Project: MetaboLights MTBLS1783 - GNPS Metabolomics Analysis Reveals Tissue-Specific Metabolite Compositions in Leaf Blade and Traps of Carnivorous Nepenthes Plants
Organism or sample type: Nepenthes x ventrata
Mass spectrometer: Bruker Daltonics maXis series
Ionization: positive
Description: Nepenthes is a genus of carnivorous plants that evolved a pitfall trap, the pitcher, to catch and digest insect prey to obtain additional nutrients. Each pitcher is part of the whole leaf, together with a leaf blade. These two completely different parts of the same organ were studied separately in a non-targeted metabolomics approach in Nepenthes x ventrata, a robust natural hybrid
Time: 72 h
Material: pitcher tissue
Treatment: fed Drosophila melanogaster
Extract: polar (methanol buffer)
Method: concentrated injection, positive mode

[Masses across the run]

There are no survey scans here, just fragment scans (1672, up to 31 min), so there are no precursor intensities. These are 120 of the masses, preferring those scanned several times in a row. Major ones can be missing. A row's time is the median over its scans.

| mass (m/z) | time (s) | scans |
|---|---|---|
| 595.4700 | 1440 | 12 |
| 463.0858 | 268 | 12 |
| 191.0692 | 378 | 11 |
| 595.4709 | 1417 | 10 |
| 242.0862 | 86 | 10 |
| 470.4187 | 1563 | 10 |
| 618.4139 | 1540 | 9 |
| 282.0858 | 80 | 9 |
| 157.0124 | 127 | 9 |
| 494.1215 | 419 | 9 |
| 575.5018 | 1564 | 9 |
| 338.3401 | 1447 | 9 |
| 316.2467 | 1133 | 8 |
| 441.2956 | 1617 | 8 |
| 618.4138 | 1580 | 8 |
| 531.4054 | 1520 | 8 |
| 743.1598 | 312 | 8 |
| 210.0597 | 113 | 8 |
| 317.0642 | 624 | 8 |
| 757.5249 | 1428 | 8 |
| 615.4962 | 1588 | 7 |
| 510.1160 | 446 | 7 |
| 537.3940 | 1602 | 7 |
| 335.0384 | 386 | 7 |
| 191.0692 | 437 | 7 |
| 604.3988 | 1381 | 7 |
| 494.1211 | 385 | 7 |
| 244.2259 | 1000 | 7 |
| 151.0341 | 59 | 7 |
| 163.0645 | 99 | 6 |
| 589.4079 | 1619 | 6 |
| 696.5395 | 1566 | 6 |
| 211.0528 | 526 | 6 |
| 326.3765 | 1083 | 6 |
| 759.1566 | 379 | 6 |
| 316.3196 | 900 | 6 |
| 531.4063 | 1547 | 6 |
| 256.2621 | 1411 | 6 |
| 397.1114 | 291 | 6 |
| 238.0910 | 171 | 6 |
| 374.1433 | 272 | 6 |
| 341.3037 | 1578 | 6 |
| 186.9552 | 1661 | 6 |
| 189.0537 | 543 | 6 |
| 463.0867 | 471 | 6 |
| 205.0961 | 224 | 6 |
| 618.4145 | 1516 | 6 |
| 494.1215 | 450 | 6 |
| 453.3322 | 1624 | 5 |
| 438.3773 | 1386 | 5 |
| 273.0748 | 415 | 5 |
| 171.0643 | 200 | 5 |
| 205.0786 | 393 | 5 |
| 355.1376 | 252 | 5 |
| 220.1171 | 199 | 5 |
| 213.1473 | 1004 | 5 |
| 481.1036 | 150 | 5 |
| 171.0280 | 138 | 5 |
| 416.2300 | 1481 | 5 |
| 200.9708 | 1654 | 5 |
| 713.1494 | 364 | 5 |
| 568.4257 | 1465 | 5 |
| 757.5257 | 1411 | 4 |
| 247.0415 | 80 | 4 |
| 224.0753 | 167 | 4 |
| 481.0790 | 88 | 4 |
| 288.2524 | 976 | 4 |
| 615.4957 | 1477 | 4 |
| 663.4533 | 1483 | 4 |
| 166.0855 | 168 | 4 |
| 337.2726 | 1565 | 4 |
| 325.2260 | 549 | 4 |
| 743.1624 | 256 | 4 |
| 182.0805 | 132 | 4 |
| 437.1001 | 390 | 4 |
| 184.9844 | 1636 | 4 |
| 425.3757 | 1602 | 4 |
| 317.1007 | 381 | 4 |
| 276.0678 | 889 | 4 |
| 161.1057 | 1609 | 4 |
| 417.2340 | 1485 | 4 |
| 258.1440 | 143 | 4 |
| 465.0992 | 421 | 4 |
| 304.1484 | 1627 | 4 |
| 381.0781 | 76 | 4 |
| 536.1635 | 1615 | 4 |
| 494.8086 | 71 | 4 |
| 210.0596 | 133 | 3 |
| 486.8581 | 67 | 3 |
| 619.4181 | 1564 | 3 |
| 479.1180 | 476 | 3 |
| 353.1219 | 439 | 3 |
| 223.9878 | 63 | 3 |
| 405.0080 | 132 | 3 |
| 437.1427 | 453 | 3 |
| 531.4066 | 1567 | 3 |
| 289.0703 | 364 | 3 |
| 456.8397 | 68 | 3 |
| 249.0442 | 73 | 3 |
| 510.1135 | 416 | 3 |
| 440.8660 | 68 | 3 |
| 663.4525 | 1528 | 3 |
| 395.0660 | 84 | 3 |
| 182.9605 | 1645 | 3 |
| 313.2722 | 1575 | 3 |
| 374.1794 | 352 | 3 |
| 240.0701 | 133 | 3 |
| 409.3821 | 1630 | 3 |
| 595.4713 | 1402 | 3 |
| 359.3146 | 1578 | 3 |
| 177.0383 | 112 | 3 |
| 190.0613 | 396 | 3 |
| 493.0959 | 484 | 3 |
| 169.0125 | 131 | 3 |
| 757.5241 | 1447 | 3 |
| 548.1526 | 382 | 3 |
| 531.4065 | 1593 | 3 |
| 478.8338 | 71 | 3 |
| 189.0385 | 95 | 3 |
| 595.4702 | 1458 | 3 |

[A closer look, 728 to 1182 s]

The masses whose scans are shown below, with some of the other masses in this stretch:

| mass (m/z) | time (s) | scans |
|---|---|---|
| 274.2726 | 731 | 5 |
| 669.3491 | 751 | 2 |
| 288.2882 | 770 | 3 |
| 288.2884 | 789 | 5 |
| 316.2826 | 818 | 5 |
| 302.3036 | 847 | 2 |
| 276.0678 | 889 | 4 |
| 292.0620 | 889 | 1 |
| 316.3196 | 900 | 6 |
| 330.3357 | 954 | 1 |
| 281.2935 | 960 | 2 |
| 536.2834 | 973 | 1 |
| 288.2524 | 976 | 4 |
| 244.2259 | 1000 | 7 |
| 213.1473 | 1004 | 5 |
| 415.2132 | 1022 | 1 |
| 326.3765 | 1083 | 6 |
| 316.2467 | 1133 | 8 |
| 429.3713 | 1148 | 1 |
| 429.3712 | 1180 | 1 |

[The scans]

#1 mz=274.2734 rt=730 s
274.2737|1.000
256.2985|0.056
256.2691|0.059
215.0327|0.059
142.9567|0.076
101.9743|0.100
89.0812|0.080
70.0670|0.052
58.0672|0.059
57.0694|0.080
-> Best ion formula, uncertain: C16H36NO2+.

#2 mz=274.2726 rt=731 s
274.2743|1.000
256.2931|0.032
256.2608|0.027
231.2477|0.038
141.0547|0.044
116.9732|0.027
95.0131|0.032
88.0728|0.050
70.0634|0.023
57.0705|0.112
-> Composition C16H36NO2+; not identified further.

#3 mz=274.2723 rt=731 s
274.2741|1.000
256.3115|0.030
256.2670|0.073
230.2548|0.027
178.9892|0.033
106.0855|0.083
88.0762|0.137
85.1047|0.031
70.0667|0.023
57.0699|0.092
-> Tentatively Lauryldiethanolamine, CCCCCCCCCCCCN(CCO)CCO or a related isomer (C16H35NO2, [M+H]+).
Possible structures (probability):
Lauryldiethanolamine, CCCCCCCCCCCCN(CCO)CCO as [M+H]+ (39%)
Palmitic acid, CCCCCCCCCCCCCCCC(=O)O as [M+NH4]+ (4%)
none of these (57%)
Peak formulas, by exact mass:
m/z 57.0699 C4H9+
m/z 88.0762 C4H10NO+ (loss of C12H26O)
m/z 106.0855 C4H12NO2+ (loss of C12H24)
m/z 274.2741 C16H36NO2+ precursor

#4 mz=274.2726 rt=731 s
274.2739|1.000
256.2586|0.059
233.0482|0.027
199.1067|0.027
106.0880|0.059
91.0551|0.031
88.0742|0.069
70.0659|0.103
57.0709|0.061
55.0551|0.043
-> Tentatively Lauryldiethanolamine, CCCCCCCCCCCCN(CCO)CCO or a related isomer (C16H35NO2, [M+H]+).

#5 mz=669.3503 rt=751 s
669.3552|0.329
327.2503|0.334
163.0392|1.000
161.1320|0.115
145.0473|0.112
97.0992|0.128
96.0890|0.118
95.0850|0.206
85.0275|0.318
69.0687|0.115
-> By mass alone: 161.1320 C12H17+, 95.0850 C7H11+, 85.0275 C4H5O2+, 69.0687 C5H9+.

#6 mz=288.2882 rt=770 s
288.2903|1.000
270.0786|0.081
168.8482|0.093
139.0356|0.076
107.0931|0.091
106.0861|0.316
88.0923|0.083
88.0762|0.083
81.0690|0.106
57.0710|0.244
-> Composition C17H38NO2+; not identified further.

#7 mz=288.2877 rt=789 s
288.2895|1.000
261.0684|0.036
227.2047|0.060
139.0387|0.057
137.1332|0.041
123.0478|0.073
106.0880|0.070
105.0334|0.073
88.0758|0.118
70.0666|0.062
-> Best ion formula, uncertain: C17H38NO2+.

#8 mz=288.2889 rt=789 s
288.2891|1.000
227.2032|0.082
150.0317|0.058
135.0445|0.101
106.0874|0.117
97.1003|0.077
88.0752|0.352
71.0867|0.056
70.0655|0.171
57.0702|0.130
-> Composition C17H38NO2+; not identified further.
Peak formulas, by exact mass:
m/z 57.0702 C4H9+
m/z 70.0655 C4H8N+
m/z 88.0752 C4H10NO+
m/z 97.1003 C7H13+
m/z 288.2891 C17H38NO2+ precursor

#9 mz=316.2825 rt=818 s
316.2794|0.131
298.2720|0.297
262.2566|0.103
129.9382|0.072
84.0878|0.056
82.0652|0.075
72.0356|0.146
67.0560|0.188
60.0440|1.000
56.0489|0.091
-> Ion C18H38NO3+, likely [M+H]+ of C18H37NO3; structure open.
Peak formulas, by exact mass:
m/z 56.0489 C3H6N+
m/z 60.0440 C2H6NO+
m/z 82.0652 C5H8N+
m/z 298.2720 C18H36NO2+ (loss of H2O)

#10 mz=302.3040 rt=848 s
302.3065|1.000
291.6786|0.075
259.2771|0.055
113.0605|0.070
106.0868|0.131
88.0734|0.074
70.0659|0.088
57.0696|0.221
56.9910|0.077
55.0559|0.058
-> Ion C18H40NO2+, likely [M+H]+ of C18H39NO2; structure open.

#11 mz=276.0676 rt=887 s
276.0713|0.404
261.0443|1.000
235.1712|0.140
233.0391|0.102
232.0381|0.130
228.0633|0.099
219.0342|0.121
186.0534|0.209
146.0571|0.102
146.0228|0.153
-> Ion C14H14NO3S+, likely [M+H]+ of C14H13NO3S; structure open.
Peak formulas, by exact mass:
m/z 186.0534 C11H8NO2+ (loss of C3H6OS)
m/z 219.0342 C11H9NO2S+•
m/z 261.0443 C13H11NO3S+•
m/z 276.0713 C14H14NO3S+ precursor

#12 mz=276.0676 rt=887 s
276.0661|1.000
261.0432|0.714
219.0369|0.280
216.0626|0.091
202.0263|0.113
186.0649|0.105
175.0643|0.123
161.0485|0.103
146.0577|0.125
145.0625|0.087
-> Best ion formula, uncertain: C14H14NO3S+. This scan alone may not settle the call.

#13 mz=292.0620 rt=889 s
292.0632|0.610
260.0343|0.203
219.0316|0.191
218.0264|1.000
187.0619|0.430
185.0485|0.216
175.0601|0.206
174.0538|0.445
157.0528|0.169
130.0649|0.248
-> Ion C14H14NO4S+, likely [M+H]+ of C14H13NO4S; structure open.
Possible structures for C14H13NO4S [M+H]+ (probability):
COC(=O)CSc1nc2cc3c(cc2cc1C)OCO3 (43%)
Cc1cc2cc3c(cc2nc1SCC(=O)O)OCCO3 (4%)
none of these (53%)
Peak formulas, by exact mass:
m/z 130.0649 C9H8N+ (loss of C5H6O4S)
m/z 174.0538 C10H8NO2+ (loss of C4H6O2S)
m/z 187.0619 C11H9NO2+•
m/z 218.0264 C11H8NO2S+ (loss of C3H6O2)
m/z 292.0632 C14H14NO4S+ precursor

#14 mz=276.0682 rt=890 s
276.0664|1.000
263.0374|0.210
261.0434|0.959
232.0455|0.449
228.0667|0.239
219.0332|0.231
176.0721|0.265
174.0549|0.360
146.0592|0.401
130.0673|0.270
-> Ion C14H14NO3S+, likely [M+H]+ of C14H13NO3S; structure open. This scan alone may not settle the call.
Peak formulas, by exact mass:
m/z 146.0592 C9H8NO+ (loss of C5H6O2S)
m/z 174.0549 C10H8NO2+ (loss of C4H6OS)
m/z 219.0332 C11H9NO2S+•
m/z 261.0434 C13H11NO3S+•
m/z 276.0664 C14H14NO3S+ precursor

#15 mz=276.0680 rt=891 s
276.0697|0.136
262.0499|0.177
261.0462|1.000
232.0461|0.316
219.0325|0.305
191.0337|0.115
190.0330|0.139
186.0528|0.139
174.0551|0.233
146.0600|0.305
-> Best ion formula, uncertain: C14H14NO3S+. This scan alone may not settle the call.
Peak formulas, by exact mass:
m/z 146.0600 C9H8NO+ (loss of C5H6O2S)
m/z 174.0551 C10H8NO2+ (loss of C4H6OS)
m/z 261.0462 C13H11NO3S+•
m/z 276.0697 C14H14NO3S+ precursor

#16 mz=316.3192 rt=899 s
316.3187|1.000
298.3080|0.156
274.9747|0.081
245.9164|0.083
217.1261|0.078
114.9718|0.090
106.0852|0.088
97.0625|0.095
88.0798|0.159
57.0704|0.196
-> Ion C19H42NO2+, likely [M+H]+ of C19H41NO2; structure open.

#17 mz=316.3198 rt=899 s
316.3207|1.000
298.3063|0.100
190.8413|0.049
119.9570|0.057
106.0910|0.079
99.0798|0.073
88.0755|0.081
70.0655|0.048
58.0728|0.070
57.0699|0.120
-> Ion C19H42NO2+, likely [M+H]+ of C19H41NO2; structure open.

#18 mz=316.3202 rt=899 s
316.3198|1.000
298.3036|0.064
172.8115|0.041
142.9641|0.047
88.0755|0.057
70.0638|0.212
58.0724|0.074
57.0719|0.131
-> Composition C19H42NO2+; not identified further. This scan alone may not settle the call.

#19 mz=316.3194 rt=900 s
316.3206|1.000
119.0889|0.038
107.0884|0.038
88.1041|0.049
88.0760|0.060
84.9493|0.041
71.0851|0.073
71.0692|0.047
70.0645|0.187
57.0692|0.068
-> Composition C19H42NO2+; not identified further.

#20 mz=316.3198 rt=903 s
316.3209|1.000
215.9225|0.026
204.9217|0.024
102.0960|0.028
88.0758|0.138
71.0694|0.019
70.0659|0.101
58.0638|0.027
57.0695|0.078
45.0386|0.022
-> Ion C19H42NO2+, likely [M+H]+ of C19H41NO2; structure open.
Possible structures (probability):
2-[2-hydroxyethyl(pentadecyl)amino]ethanol, CCCCCCCCCCCCCCCN(CCO)CCO as [M+H]+ (44%)
FA 19:0, CCCCCCCCCCCCCCCCCCC(=O)O as [M+NH4]+ (8%)
Methyl stearate, CCCCCCCCCCCCCCCCCC(=O)OC as [M+NH4]+ (5%)
none of these (43%)
Peak formulas, by exact mass:
m/z 57.0695 C4H9+
m/z 70.0659 C4H8N+
m/z 88.0758 C4H10NO+
m/z 316.3209 C19H42NO2+ precursor

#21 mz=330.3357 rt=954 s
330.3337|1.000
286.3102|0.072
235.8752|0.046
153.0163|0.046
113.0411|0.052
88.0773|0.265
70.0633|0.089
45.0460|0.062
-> Composition C20H44NO2+; not identified further.

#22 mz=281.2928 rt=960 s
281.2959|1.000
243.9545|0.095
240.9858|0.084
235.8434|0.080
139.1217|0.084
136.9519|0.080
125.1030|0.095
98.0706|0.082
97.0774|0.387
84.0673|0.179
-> Best ion formula, uncertain: C18H37N2+. This scan alone may not settle the call.

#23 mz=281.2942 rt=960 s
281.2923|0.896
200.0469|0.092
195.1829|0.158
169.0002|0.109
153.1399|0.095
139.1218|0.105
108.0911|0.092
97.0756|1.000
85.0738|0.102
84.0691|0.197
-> Best ion formula, uncertain: C18H37N2+.
Possible structures for C18H36N2 [M+H]+ (probability):
2-pentadecyl-4,5-dihydro-1H-imidazole, CCCCCCCCCCCCCCCC1=NCCN1 (34%)
none of these (66%)
Peak formulas, by exact mass:
m/z 97.0756 C5H9N2+ (loss of C13H28)
m/z 139.1218 C8H15N2+ (loss of C10H22)
m/z 281.2923 C18H37N2+ precursor

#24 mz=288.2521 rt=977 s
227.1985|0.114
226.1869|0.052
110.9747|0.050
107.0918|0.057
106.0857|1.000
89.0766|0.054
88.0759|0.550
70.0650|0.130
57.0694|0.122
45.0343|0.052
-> Tentative: Lauryl diethanolamide (C16H33NO3, [M+H]+), C(CCCCCCCCCC)C(=O)N(CCO)CCO, or a close isomer. Chain, branch and double-bond positions are not determined. Class: Fatty Acyls.
Peak formulas, by exact mass:
m/z 57.0694 C4H9+
m/z 70.0650 C4H8N+
m/z 88.0759 C4H10NO+
m/z 106.0857 C4H12NO2+ (loss of C12H22O)
m/z 227.1985 C14H27O2+ (loss of C2H7NO)

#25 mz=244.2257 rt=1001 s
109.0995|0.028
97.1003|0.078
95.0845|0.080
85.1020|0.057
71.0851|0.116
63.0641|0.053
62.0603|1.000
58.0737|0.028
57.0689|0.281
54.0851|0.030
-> Fragments are those of a N-acylethanolamine. Mass fits NAE 12:0, C14H29NO2, as [M+H]+.
Peak formulas, by exact mass:
m/z 57.0689 C4H9+ (loss of C10H21NO2)
m/z 62.0603 C2H8NO+ (loss of C12H22O)
m/z 71.0851 C5H11+ (loss of C9H19NO2)
m/z 95.0845 C7H11+
m/z 97.1003 C7H13+ (loss of C7H17NO2)

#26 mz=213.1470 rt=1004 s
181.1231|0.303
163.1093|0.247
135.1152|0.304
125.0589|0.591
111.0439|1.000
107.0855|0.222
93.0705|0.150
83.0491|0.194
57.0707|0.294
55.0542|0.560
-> Ion C12H21O3+, likely [M+H]+ of C12H20O3; structure open.
Peak formulas, by exact mass:
m/z 55.0542 C4H7+ (loss of C8H14O3)
m/z 57.0707 C4H9+ (loss of C8H12O3)
m/z 83.0491 C5H7O+ (loss of C7H14O2)
m/z 93.0705 C7H9+ (loss of C5H12O3)
m/z 107.0855 C8H11+ (loss of C4H10O3)
m/z 111.0439 C6H7O2+ (loss of C6H14O)
m/z 125.0589 C7H9O2+ (loss of C5H12O)

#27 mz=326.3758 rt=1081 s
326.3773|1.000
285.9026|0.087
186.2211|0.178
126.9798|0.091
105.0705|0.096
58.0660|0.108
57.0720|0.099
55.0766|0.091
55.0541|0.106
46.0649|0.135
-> Tentatively Didecyl-dimethylammonium, CCCCCCCCCC[N+](C)(C)CCCCCCCCCC or a related isomer (C22H48N, [M]+).

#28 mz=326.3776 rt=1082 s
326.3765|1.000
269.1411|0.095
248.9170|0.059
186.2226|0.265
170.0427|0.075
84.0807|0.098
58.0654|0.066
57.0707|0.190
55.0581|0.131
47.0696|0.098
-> Composition C22H48N+; not identified further.

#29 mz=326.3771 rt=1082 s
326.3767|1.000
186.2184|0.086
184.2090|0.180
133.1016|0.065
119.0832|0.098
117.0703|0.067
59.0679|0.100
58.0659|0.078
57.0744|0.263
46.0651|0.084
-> Composition C22H48N+; not identified further.

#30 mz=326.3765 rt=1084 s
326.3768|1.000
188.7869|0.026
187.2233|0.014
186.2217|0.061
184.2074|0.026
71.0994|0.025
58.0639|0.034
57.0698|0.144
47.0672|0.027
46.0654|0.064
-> Composition C22H48N+; not identified further. Class: Organonitrogen compounds. This scan alone may not settle the call.
Peak formulas, by exact mass:
m/z 46.0654 C2H8N+
m/z 57.0698 C4H9+
m/z 186.2217 C12H28N+ (loss of C10H20)
m/z 326.3768 C22H48N+ precursor

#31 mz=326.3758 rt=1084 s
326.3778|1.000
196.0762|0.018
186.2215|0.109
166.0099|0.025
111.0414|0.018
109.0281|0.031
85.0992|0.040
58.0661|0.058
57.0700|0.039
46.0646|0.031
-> Tentatively Didecyl-dimethylammonium, CCCCCCCCCC[N+](C)(C)CCCCCCCCCC or a related isomer (C22H48N, [M]+).

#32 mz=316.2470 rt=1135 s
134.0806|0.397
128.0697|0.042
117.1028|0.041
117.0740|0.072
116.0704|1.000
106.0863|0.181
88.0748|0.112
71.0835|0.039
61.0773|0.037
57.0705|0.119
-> Composition C17H34NO4+; not identified further. Class: Fatty Acyls.
Peak formulas, by exact mass:
m/z 57.0705 C4H9+
m/z 88.0748 C4H10NO+
m/z 106.0863 C4H12NO2+
m/z 116.0704 C5H10NO2+
m/z 128.0697 C6H10NO2+ (loss of C11H24O2)
m/z 134.0806 C5H12NO3+ (loss of C12H22O)

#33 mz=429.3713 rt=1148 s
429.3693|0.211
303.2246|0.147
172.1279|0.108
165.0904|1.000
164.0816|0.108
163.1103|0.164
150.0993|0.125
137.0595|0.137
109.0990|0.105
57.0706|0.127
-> Composition C29H49O2+; not identified further.
Peak formulas, by exact mass:
m/z 57.0706 C4H9+
m/z 137.0595 C8H9O2+
m/z 163.1103 C11H15O+
m/z 165.0904 C10H13O2+
m/z 429.3693 C29H49O2+ precursor

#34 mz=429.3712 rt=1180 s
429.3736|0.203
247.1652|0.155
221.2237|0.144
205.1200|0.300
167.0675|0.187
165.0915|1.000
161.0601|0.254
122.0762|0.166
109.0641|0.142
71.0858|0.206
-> Best ion formula, uncertain: C29H49O2+.

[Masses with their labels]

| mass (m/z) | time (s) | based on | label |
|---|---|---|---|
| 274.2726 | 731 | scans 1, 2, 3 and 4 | tentatively Lauryldiethanolamine or an isomer, C16H35NO2 [M+H]+, usually a lab contaminant |
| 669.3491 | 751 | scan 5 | not assigned |
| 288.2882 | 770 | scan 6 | probably C17H38NO2+ |
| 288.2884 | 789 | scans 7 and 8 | tentatively C17H38NO2+ |
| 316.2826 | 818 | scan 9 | probably C18H37NO3 [M+H]+ |
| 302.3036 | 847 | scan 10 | probably C18H39NO2 [M+H]+ |
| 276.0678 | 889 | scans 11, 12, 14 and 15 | probably C14H13NO3S [M+H]+ |
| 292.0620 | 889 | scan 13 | probably C14H13NO4S [M+H]+ |
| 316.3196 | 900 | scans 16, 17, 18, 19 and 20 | probably C19H41NO2 [M+H]+ |
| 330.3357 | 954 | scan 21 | probably C20H44NO2+ |
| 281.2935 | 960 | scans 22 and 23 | tentatively C18H37N2+ |
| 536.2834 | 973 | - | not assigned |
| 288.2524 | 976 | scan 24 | tentatively Lauryl diethanolamide or an isomer, C16H33NO3 [M+H]+, usually a lab contaminant |
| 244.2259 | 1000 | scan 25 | NAE 12:0, C14H29NO2 [M+H]+ |
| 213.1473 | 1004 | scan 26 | probably C12H20O3 [M+H]+ |
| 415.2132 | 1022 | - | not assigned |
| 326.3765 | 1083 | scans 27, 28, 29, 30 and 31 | tentatively Didecyl-dimethylammonium or an isomer, C22H48N [M]+, usually a lab contaminant |
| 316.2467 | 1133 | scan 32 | C17H34NO4+ |
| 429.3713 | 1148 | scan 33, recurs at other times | C29H49O2+ (perhaps background, or a peak's tail) |
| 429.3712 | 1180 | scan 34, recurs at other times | tentatively C29H49O2+ (perhaps background, or a peak's tail) |